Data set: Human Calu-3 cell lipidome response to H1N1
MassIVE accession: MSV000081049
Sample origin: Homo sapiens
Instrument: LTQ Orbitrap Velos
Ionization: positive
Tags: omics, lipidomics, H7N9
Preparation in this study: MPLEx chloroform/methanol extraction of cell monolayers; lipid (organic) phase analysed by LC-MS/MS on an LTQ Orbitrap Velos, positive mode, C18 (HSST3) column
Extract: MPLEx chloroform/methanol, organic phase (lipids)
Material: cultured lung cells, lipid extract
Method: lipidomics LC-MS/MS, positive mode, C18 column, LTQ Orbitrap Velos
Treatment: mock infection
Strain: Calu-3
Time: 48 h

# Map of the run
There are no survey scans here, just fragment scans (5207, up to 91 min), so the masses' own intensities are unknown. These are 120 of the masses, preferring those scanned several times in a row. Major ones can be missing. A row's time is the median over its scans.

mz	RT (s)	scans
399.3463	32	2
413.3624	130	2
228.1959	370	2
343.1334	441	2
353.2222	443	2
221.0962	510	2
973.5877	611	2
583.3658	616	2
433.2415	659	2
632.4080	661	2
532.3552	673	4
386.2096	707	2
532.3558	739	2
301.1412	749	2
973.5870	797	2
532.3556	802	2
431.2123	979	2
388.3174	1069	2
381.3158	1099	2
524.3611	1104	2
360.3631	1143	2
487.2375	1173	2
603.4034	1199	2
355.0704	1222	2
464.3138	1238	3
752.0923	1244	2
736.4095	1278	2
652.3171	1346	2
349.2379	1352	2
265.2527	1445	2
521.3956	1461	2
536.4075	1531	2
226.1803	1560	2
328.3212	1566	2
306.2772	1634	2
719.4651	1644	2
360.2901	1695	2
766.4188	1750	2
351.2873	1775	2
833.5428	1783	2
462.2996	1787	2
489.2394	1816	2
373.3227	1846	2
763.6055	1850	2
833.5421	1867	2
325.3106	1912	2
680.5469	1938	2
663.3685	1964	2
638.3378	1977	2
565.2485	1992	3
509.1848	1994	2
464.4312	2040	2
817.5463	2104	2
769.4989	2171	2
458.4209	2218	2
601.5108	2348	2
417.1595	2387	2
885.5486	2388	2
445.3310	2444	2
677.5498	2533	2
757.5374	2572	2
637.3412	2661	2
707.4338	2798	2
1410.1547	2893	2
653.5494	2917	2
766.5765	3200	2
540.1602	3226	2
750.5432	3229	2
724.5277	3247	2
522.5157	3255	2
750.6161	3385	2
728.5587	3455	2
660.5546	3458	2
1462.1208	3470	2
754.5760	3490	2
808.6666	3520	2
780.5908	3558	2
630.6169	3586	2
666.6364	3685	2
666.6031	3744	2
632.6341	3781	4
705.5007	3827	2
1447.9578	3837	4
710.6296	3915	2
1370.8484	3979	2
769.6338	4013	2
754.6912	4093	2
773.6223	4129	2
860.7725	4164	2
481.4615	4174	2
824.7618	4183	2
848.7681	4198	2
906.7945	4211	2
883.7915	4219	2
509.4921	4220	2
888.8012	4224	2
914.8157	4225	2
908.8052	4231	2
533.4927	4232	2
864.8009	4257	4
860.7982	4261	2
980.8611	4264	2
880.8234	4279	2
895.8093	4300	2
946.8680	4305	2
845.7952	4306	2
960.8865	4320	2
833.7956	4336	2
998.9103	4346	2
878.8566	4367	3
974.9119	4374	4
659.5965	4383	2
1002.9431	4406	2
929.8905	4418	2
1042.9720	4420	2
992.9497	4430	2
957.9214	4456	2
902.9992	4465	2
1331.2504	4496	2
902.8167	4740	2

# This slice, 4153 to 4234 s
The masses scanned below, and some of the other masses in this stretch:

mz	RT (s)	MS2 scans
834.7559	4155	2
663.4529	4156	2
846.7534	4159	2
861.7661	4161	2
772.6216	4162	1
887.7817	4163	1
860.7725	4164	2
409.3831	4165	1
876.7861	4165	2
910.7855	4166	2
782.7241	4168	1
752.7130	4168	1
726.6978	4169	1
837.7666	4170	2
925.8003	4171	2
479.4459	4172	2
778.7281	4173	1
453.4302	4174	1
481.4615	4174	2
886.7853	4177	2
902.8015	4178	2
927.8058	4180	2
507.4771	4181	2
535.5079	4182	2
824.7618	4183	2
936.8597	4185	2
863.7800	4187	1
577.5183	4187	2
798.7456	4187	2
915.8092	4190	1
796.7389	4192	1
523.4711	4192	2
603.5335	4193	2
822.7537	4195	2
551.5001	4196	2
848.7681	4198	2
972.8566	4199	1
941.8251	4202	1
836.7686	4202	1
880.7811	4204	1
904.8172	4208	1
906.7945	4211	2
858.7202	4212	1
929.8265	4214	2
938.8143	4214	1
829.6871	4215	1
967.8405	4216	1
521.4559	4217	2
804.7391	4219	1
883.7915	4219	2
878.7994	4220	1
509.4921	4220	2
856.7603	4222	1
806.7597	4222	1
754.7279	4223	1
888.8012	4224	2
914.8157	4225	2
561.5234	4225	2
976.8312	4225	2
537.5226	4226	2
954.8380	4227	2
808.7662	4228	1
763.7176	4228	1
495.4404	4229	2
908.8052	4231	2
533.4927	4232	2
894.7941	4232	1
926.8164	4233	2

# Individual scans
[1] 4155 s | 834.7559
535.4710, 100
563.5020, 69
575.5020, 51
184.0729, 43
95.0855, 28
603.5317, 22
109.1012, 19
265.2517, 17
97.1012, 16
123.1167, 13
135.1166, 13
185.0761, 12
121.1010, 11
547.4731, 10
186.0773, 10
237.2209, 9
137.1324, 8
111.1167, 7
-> Lipid: TG 49:2 (C52H96O6, [M+NH4]+). Only the total of carbons and double bonds is known.
Peak formulas, by exact mass: m/z 603.5317 C39H71O4+; m/z 575.5020 C37H67O4+; m/z 563.5020 C36H67O4+; m/z 547.4731 C35H63O4+; m/z 535.4710 C34H63O4+; m/z 265.2517 C18H33O+; m/z 237.2209 C16H29O+; m/z 137.1324 C10H17+; m/z 135.1166 C10H15+; m/z 123.1167 C9H15+; m/z 121.1010 C9H13+; m/z 111.1167 C8H15+; m/z 109.1012 C8H13+; m/z 97.1012 C7H13+; m/z 95.0855 C7H11+

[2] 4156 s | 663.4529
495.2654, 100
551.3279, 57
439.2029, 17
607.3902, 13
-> [M+H]+ of Tris(2,4-di-tert-butylphenyl)phosphate (C42H63O4P); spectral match. CC(C)(C)c1cc(C(C)(C)C)ccc1OP(=O)(Oc1ccc(C(C)(C)C)cc1C(C)(C)C)Oc1ccc(C(C)(C)C)cc1C(C)(C)C.
Peak formulas, by exact mass: m/z 607.3902 C38H56O4P+ (loss of C4H8); m/z 551.3279 C34H48O4P+; m/z 495.2654 C30H40O4P+; m/z 439.2029 C26H32O4P+

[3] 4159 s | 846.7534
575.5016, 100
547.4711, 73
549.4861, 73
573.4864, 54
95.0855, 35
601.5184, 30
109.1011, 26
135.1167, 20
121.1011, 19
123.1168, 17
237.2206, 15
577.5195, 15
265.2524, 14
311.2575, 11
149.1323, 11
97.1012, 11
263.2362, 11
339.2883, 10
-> Lipid: TG 50:3 (C53H96O6, [M+NH4]+). Only the total of carbons and double bonds is known.
Peak formulas, by exact mass: m/z 601.5184 C39H69O4+; m/z 577.5195 C37H69O4+; m/z 575.5016 C37H67O4+; m/z 573.4864 C37H65O4+; m/z 549.4861 C35H65O4+; m/z 547.4711 C35H63O4+; m/z 339.2883 C21H39O3+; m/z 311.2575 C19H35O3+; m/z 265.2524 C18H33O+; m/z 263.2362 C18H31O+; m/z 237.2206 C16H29O+; m/z 149.1323 C11H17+; m/z 135.1167 C10H15+; m/z 123.1168 C9H15+; m/z 121.1011 C9H13+; m/z 109.1011 C8H13+; m/z 97.1012 C7H13+; m/z 95.0855 C7H11+

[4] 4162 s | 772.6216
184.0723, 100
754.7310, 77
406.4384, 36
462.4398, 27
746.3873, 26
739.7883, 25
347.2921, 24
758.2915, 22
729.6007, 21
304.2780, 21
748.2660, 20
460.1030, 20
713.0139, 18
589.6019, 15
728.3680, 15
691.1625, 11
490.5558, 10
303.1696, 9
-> Level 3: PC O-36:2 | C44H86NO7P | [M+H]+.

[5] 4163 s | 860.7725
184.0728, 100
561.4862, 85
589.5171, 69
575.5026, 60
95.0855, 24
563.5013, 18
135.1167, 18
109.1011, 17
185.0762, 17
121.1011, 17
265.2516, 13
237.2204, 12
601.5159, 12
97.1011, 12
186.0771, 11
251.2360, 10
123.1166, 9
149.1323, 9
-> Level 3: TG 51:3 | C54H98O6 | [M+NH4]+. Sum composition; the individual chains are not resolved.
Peak formulas, by exact mass: m/z 589.5171 C38H69O4+; m/z 575.5026 C37H67O4+; m/z 563.5013 C36H67O4+; m/z 561.4862 C36H65O4+; m/z 265.2516 C18H33O+; m/z 251.2360 C17H31O+; m/z 237.2204 C16H29O+; m/z 149.1323 C11H17+; m/z 135.1167 C10H15+; m/z 123.1166 C9H15+; m/z 121.1011 C9H13+; m/z 109.1011 C8H13+; m/z 97.1011 C7H13+; m/z 95.0855 C7H11+

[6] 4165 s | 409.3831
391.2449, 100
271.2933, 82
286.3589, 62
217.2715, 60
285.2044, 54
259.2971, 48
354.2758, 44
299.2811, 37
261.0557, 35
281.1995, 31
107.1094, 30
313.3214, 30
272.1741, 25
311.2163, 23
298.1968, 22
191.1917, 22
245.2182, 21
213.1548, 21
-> Composition C30H49+; not identified further. A better scan would help confirm this. Some main peaks are unassigned, so the spectrum may be mixed.

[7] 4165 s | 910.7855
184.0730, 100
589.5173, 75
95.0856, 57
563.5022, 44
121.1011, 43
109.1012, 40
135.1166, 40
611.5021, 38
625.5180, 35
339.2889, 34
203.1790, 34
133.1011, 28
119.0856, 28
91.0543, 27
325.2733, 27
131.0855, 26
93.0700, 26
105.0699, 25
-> Lipid: TG 55:6 (C58H100O6, [M+NH4]+). Only the total of carbons and double bonds is known.
Peak formulas, by exact mass: m/z 625.5180 C41H69O4+; m/z 611.5021 C40H67O4+; m/z 589.5173 C38H69O4+; m/z 563.5022 C36H67O4+; m/z 339.2889 C21H39O3+; m/z 325.2733 C20H37O3+; m/z 203.1790 C15H23+; m/z 135.1166 C10H15+; m/z 133.1011 C10H13+; m/z 131.0855 C10H11+; m/z 121.1011 C9H13+; m/z 119.0856 C9H11+; m/z 109.1012 C8H13+; m/z 105.0699 C8H9+; m/z 95.0856 C7H11+; m/z 93.0700 C7H9+; m/z 91.0543 C7H7+

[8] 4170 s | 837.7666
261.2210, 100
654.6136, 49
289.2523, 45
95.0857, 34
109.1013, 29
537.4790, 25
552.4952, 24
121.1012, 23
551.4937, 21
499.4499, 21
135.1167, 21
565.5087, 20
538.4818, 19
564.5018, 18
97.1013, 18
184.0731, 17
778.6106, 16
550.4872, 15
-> Best ion formula, uncertain: C51H101N2O6+. This ion alone may not settle the call.
Peak formulas, by exact mass: m/z 538.4818 C33H64NO4+; m/z 289.2523 C20H33O+; m/z 261.2210 C18H29O+; m/z 135.1167 C10H15+; m/z 121.1012 C9H13+; m/z 109.1013 C8H13+; m/z 97.1013 C7H13+; m/z 95.0857 C7H11+

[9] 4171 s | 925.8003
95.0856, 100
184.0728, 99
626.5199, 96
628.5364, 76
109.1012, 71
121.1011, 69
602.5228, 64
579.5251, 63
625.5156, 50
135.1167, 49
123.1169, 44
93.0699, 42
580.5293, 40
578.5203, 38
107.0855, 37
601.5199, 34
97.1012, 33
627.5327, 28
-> Ion C58H105N2O6+; neutral C58H101NO6, RDBE 9; structure open.
Peak formulas, by exact mass: m/z 625.5156 C36H69N2O6+; m/z 601.5199 C39H69O4+; m/z 580.5293 C36H70NO4+; m/z 579.5251 C39H67N2O+; m/z 135.1167 C10H15+; m/z 123.1169 C9H15+; m/z 121.1011 C9H13+; m/z 109.1012 C8H13+; m/z 107.0855 C8H11+; m/z 97.1012 C7H13+; m/z 95.0856 C7H11+; m/z 93.0699 C7H9+

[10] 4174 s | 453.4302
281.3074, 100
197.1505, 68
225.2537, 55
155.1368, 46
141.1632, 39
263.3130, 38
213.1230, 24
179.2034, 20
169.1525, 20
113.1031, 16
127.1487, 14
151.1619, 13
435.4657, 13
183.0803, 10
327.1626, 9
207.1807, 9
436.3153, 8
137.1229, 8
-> By mass alone: 141.1632 C10H21+, 127.1487 C9H19+.

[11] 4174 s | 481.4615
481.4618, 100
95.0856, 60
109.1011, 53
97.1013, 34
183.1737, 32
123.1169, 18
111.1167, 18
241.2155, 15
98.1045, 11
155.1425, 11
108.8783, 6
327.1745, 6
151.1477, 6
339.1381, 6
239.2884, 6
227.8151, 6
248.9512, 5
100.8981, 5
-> Formula only (level 4): C31H60O3, [M+H]+.
Peak formulas, by exact mass: m/z 481.4618 C31H61O3+ precursor; m/z 241.2155 C15H29O2+; m/z 183.1737 C12H23O+; m/z 155.1425 C10H19O+; m/z 151.1477 C11H19+; m/z 123.1169 C9H15+; m/z 111.1167 C8H15+; m/z 109.1011 C8H13+; m/z 97.1013 C7H13+; m/z 95.0856 C7H11+

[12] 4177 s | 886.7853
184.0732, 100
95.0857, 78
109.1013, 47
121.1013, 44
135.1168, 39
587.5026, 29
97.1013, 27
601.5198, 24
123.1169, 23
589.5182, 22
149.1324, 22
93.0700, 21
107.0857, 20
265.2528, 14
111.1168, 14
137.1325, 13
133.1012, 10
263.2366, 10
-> [M+NH4]+ of TG 53:4, C56H100O6 (rule-based lipid annotation). Only the total of carbons and double bonds is known.
Peak formulas, by exact mass: m/z 601.5198 C39H69O4+; m/z 589.5182 C38H69O4+; m/z 587.5026 C38H67O4+; m/z 265.2528 C18H33O+; m/z 263.2366 C18H31O+; m/z 149.1324 C11H17+; m/z 137.1325 C10H17+; m/z 135.1168 C10H15+; m/z 133.1012 C10H13+; m/z 123.1169 C9H15+; m/z 121.1013 C9H13+; m/z 111.1168 C8H15+; m/z 109.1013 C8H13+; m/z 107.0857 C8H11+; m/z 97.1013 C7H13+; m/z 95.0857 C7H11+; m/z 93.0700 C7H9+

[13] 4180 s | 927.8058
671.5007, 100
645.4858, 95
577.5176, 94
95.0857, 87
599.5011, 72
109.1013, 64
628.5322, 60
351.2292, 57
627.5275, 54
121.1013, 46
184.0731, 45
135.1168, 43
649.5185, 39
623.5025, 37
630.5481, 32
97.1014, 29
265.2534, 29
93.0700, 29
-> By mass alone: 135.1168 C10H15+, 121.1013 C9H13+, 109.1013 C8H13+, 97.1014 C7H13+, 95.0857 C7H11+, 93.0700 C7H9+.

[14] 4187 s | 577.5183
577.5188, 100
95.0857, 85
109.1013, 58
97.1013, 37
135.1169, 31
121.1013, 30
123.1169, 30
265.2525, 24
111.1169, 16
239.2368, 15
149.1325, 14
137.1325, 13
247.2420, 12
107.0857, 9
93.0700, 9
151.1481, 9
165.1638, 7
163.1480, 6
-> Composition C37H69O4+; not identified further. Likely class: Glycerolipids.
Peak formulas, by exact mass: m/z 577.5188 C37H69O4+ precursor; m/z 265.2525 C18H33O+; m/z 247.2420 C18H31+; m/z 239.2368 C16H31O+; m/z 165.1638 C12H21+; m/z 163.1480 C12H19+; m/z 151.1481 C11H19+; m/z 149.1325 C11H17+; m/z 137.1325 C10H17+; m/z 135.1169 C10H15+; m/z 123.1169 C9H15+; m/z 121.1013 C9H13+; m/z 111.1169 C8H15+; m/z 109.1013 C8H13+; m/z 107.0857 C8H11+; m/z 97.1013 C7H13+; m/z 95.0857 C7H11+; m/z 93.0700 C7H9+

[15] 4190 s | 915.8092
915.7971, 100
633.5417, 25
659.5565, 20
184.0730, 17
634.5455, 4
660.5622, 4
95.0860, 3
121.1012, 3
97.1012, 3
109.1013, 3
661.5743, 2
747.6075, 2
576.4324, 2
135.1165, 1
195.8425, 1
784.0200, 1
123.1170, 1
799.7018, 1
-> By mass alone: 135.1165 C10H15+, 123.1170 C9H15+, 121.1012 C9H13+, 109.1013 C8H13+, 97.1012 C7H13+, 95.0860 C7H11+.

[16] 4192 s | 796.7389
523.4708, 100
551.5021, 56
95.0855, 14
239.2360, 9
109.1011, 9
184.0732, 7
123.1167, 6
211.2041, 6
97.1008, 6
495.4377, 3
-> [M+NH4]+ of TG 46:0, C49H94O6 (rule-based lipid annotation).
Peak formulas, by exact mass: m/z 551.5021 C35H67O4+; m/z 523.4708 C33H63O4+; m/z 239.2360 C16H31O+; m/z 123.1167 C9H15+; m/z 109.1011 C8H13+; m/z 97.1008 C7H13+; m/z 95.0855 C7H11+

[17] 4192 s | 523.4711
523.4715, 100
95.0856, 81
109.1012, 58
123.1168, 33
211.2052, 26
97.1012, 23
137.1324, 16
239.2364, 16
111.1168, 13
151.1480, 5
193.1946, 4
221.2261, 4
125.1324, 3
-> Composition C33H63O4+; not identified further.
Peak formulas, by exact mass: m/z 523.4715 C33H63O4+ precursor; m/z 239.2364 C16H31O+; m/z 221.2261 C16H29+; m/z 211.2052 C14H27O+; m/z 193.1946 C14H25+; m/z 151.1480 C11H19+; m/z 137.1324 C10H17+; m/z 123.1168 C9H15+; m/z 111.1168 C8H15+; m/z 109.1012 C8H13+; m/z 97.1012 C7H13+; m/z 95.0856 C7H11+

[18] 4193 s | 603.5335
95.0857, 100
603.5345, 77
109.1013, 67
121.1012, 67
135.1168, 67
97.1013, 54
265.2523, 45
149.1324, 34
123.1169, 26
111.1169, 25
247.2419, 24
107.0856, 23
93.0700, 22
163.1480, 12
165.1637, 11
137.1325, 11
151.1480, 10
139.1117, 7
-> Composition C39H71O4+; not identified further. Likely class: Glycerolipids.
Peak formulas, by exact mass: m/z 603.5345 C39H71O4+ precursor; m/z 265.2523 C18H33O+; m/z 247.2419 C18H31+; m/z 165.1637 C12H21+; m/z 163.1480 C12H19+; m/z 151.1480 C11H19+; m/z 149.1324 C11H17+; m/z 139.1117 C9H15O+; m/z 137.1325 C10H17+; m/z 135.1168 C10H15+; m/z 123.1169 C9H15+; m/z 121.1012 C9H13+; m/z 111.1169 C8H15+; m/z 109.1013 C8H13+; m/z 107.0856 C8H11+; m/z 97.1013 C7H13+; m/z 95.0857 C7H11+; m/z 93.0700 C7H9+

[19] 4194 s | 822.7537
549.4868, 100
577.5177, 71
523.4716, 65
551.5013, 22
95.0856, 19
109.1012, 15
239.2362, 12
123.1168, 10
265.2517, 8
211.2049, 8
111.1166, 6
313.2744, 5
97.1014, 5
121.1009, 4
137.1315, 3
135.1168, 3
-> Lipid: TG 48:1 (C51H96O6, [M+NH4]+).
Peak formulas, by exact mass: m/z 577.5177 C37H69O4+; m/z 551.5013 C35H67O4+; m/z 549.4868 C35H65O4+; m/z 523.4716 C33H63O4+; m/z 313.2744 C19H37O3+; m/z 265.2517 C18H33O+; m/z 239.2362 C16H31O+; m/z 211.2049 C14H27O+; m/z 123.1168 C9H15+; m/z 121.1009 C9H13+; m/z 111.1166 C8H15+; m/z 109.1012 C8H13+; m/z 97.1014 C7H13+; m/z 95.0856 C7H11+

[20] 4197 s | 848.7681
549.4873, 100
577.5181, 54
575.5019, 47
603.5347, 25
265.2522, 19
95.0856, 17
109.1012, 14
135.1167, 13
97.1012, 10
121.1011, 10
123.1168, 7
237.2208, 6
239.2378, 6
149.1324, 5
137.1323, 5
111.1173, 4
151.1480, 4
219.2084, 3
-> triacylglycerol; TG 50:2; C53H98O6; [M+NH4]+.
Peak formulas, by exact mass: m/z 603.5347 C39H71O4+; m/z 577.5181 C37H69O4+; m/z 575.5019 C37H67O4+; m/z 549.4873 C35H65O4+; m/z 265.2522 C18H33O+; m/z 239.2378 C16H31O+; m/z 237.2208 C16H29O+; m/z 149.1324 C11H17+; m/z 137.1323 C10H17+; m/z 135.1167 C10H15+; m/z 123.1168 C9H15+; m/z 121.1011 C9H13+; m/z 111.1173 C8H15+; m/z 109.1012 C8H13+; m/z 97.1012 C7H13+; m/z 95.0856 C7H11+

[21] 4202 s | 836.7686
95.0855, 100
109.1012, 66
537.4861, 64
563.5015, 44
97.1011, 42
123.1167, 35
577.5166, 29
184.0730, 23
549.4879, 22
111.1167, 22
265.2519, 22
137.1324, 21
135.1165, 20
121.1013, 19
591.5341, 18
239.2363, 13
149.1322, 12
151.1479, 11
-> [M+NH4]+ of TG 49:1, C52H98O6 (rule-based lipid annotation).
Peak formulas, by exact mass: m/z 591.5341 C38H71O4+; m/z 577.5166 C37H69O4+; m/z 563.5015 C36H67O4+; m/z 549.4879 C35H65O4+; m/z 537.4861 C34H65O4+; m/z 265.2519 C18H33O+; m/z 239.2363 C16H31O+; m/z 151.1479 C11H19+; m/z 149.1322 C11H17+; m/z 137.1324 C10H17+; m/z 135.1165 C10H15+; m/z 123.1167 C9H15+; m/z 121.1013 C9H13+; m/z 111.1167 C8H15+; m/z 109.1012 C8H13+; m/z 97.1011 C7H13+; m/z 95.0855 C7H11+

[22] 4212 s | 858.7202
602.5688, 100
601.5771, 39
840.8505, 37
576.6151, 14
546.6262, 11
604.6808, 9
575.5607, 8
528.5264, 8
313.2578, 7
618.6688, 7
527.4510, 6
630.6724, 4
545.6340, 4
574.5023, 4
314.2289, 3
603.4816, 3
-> Best ion formula, uncertain: C50H99NO7P+. The selected precursor is its M+2 isotope peak.

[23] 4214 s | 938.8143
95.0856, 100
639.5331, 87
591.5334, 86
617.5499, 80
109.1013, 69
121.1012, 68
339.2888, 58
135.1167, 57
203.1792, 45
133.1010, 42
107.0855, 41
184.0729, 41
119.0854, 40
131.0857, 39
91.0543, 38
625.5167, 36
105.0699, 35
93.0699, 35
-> [M+NH4]+ of TG 57:6, C60H104O6 (rule-based lipid annotation).
Peak formulas, by exact mass: m/z 639.5331 C42H71O4+; m/z 625.5167 C41H69O4+; m/z 617.5499 C40H73O4+; m/z 591.5334 C38H71O4+; m/z 339.2888 C21H39O3+; m/z 203.1792 C15H23+; m/z 135.1167 C10H15+; m/z 133.1010 C10H13+; m/z 131.0857 C10H11+; m/z 121.1012 C9H13+; m/z 119.0854 C9H11+; m/z 109.1013 C8H13+; m/z 107.0855 C8H11+; m/z 105.0699 C8H9+; m/z 95.0856 C7H11+; m/z 93.0699 C7H9+; m/z 91.0543 C7H7+

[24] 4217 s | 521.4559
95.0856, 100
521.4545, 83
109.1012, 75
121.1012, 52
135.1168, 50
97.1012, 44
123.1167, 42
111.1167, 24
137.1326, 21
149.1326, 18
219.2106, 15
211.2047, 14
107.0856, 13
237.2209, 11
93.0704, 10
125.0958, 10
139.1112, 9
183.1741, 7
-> Ion C33H61O4+, likely [M+H-H2O]+ of C33H62O5; structure open. Likely class: Glycerolipids.
Peak formulas, by exact mass: m/z 521.4545 C33H61O4+ precursor; m/z 237.2209 C16H29O+; m/z 219.2106 C16H27+; m/z 211.2047 C14H27O+; m/z 183.1741 C12H23O+; m/z 149.1326 C11H17+; m/z 139.1112 C9H15O+; m/z 137.1326 C10H17+; m/z 135.1168 C10H15+; m/z 125.0958 C8H13O+; m/z 123.1167 C9H15+; m/z 121.1012 C9H13+; m/z 111.1167 C8H15+; m/z 109.1012 C8H13+; m/z 107.0856 C8H11+; m/z 97.1012 C7H13+; m/z 95.0856 C7H11+; m/z 93.0704 C7H9+

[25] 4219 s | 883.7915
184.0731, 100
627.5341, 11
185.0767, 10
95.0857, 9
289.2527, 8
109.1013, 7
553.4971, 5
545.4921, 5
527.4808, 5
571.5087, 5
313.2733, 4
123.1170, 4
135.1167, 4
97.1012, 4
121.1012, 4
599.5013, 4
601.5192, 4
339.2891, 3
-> By mass alone: 109.1013 C8H13+, 95.0857 C7H11+.

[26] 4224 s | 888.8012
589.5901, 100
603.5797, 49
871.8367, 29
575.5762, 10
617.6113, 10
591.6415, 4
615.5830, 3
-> Best ion formula, uncertain: C56H106NO6+.
Peak formulas, by exact mass: m/z 591.6415 C41H83O+; m/z 589.5901 C40H77O2+; m/z 575.5762 C39H75O2+

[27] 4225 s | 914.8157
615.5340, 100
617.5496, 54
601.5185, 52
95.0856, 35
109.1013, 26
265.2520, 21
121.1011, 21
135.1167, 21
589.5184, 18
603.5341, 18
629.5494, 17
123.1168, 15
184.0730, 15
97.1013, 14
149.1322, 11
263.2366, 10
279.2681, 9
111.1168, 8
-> Lipid: TG 55:4 (C58H104O6, [M+NH4]+).
Peak formulas, by exact mass: m/z 629.5494 C41H73O4+; m/z 617.5496 C40H73O4+; m/z 615.5340 C40H71O4+; m/z 603.5341 C39H71O4+; m/z 601.5185 C39H69O4+; m/z 589.5184 C38H69O4+; m/z 279.2681 C19H35O+; m/z 265.2520 C18H33O+; m/z 263.2366 C18H31O+; m/z 149.1322 C11H17+; m/z 135.1167 C10H15+; m/z 123.1168 C9H15+; m/z 121.1011 C9H13+; m/z 111.1168 C8H15+; m/z 109.1013 C8H13+; m/z 97.1013 C7H13+; m/z 95.0856 C7H11+

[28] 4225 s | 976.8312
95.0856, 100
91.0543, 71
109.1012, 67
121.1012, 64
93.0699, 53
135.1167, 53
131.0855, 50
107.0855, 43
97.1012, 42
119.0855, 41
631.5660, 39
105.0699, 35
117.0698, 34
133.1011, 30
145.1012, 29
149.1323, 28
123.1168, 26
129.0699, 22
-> Best ion formula, uncertain: C63H110NO6+.
Peak formulas, by exact mass: m/z 631.5660 C41H75O4+; m/z 149.1323 C11H17+; m/z 145.1012 C11H13+; m/z 135.1167 C10H15+; m/z 133.1011 C10H13+; m/z 131.0855 C10H11+; m/z 129.0699 C10H9+; m/z 123.1168 C9H15+; m/z 121.1012 C9H13+; m/z 119.0855 C9H11+; m/z 117.0698 C9H9+; m/z 109.1012 C8H13+; m/z 107.0855 C8H11+; m/z 105.0699 C8H9+; m/z 97.1012 C7H13+; m/z 95.0856 C7H11+; m/z 93.0699 C7H9+; m/z 91.0543 C7H7+

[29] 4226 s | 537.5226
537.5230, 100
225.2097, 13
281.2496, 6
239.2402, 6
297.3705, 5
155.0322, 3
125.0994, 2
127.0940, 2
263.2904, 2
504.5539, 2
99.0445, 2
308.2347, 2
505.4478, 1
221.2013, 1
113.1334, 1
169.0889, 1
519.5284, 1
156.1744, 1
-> By mass alone: 156.1744 C10H22N+, 99.0445 C5H7O2+.

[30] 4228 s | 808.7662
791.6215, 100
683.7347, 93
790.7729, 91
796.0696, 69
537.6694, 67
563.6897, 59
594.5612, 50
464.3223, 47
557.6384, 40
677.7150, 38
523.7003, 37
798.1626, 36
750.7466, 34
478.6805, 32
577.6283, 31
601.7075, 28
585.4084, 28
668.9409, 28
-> Best ion formula, uncertain: C51H100NO5+. The selected precursor is its M+2 isotope peak.

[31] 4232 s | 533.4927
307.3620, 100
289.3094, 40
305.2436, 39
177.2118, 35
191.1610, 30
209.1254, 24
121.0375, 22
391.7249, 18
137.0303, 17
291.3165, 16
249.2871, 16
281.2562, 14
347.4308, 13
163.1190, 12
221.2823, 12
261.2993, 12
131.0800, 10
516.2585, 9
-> Best ion formula, uncertain: C35H65O3+. A better scan would help confirm this. Some main peaks are unassigned, so the spectrum may be mixed.

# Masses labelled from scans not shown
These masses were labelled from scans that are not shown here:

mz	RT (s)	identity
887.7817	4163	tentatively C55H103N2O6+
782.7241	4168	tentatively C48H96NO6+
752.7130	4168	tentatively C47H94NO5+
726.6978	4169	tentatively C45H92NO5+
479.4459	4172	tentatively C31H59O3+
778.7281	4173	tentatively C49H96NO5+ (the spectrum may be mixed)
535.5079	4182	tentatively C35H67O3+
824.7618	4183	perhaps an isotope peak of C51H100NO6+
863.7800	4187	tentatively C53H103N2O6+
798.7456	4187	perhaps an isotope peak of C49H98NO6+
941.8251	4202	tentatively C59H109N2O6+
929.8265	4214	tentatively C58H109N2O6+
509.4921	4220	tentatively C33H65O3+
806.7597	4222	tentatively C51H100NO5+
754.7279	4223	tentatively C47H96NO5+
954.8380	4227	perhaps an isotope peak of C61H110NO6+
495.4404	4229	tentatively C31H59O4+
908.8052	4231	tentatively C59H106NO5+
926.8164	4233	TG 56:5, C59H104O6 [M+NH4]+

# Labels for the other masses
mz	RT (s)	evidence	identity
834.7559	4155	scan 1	TG 49:2, C52H96O6 [M+NH4]+
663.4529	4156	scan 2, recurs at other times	putatively Tris(2,4-di-tert-butylphenyl)phosphate, C42H63O4P [M+H]+, usually a lab contaminant (perhaps background, or a peak's tail)
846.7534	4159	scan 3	TG 50:3, C53H96O6 [M+NH4]+
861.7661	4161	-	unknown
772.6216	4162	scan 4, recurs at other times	PC O-36:2, C44H86NO7P [M+H]+ (perhaps background, or a peak's tail)
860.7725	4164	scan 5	TG 51:3, C54H98O6 [M+NH4]+
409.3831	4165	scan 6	probably C30H49+ (the spectrum may be mixed)
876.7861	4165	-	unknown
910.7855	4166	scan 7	TG 55:6, C58H100O6 [M+NH4]+
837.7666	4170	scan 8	tentatively C51H101N2O6+
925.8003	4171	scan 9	C58H105N2O6+
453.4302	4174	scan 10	unknown
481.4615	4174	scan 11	probably C31H60O3 [M+H]+
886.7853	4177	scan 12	TG 53:4, C56H100O6 [M+NH4]+
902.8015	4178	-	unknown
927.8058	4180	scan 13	unknown
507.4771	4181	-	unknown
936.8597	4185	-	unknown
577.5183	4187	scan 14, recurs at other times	C37H69O4+ (perhaps background, or a peak's tail)
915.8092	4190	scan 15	unknown
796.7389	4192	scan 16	TG 46:0, C49H94O6 [M+NH4]+
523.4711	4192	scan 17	C33H63O4+
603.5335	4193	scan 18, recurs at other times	C39H71O4+ (perhaps background, or a peak's tail)
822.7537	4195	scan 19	TG 48:1, C51H96O6 [M+NH4]+
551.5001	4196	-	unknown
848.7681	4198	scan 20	TG 50:2, C53H98O6 [M+NH4]+
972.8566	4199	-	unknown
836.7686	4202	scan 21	TG 49:1, C52H98O6 [M+NH4]+
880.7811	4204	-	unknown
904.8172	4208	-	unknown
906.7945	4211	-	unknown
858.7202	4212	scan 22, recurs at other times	perhaps an isotope peak of C50H99NO7P+ (perhaps background, or a peak's tail)
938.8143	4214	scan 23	TG 57:6, C60H104O6 [M+NH4]+
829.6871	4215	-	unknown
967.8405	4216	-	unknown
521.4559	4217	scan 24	probably C33H62O5 [M+H-H2O]+
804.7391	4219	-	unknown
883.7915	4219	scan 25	unknown
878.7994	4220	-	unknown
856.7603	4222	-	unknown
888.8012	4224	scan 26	tentatively C56H106NO6+
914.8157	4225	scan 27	TG 55:4, C58H104O6 [M+NH4]+
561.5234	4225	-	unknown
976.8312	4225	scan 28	tentatively C63H110NO6+
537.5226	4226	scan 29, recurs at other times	unknown (perhaps background, or a peak's tail)
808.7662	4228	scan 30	perhaps an isotope peak of C51H100NO5+
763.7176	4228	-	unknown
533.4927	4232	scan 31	tentatively C35H65O3+ (the spectrum may be mixed)
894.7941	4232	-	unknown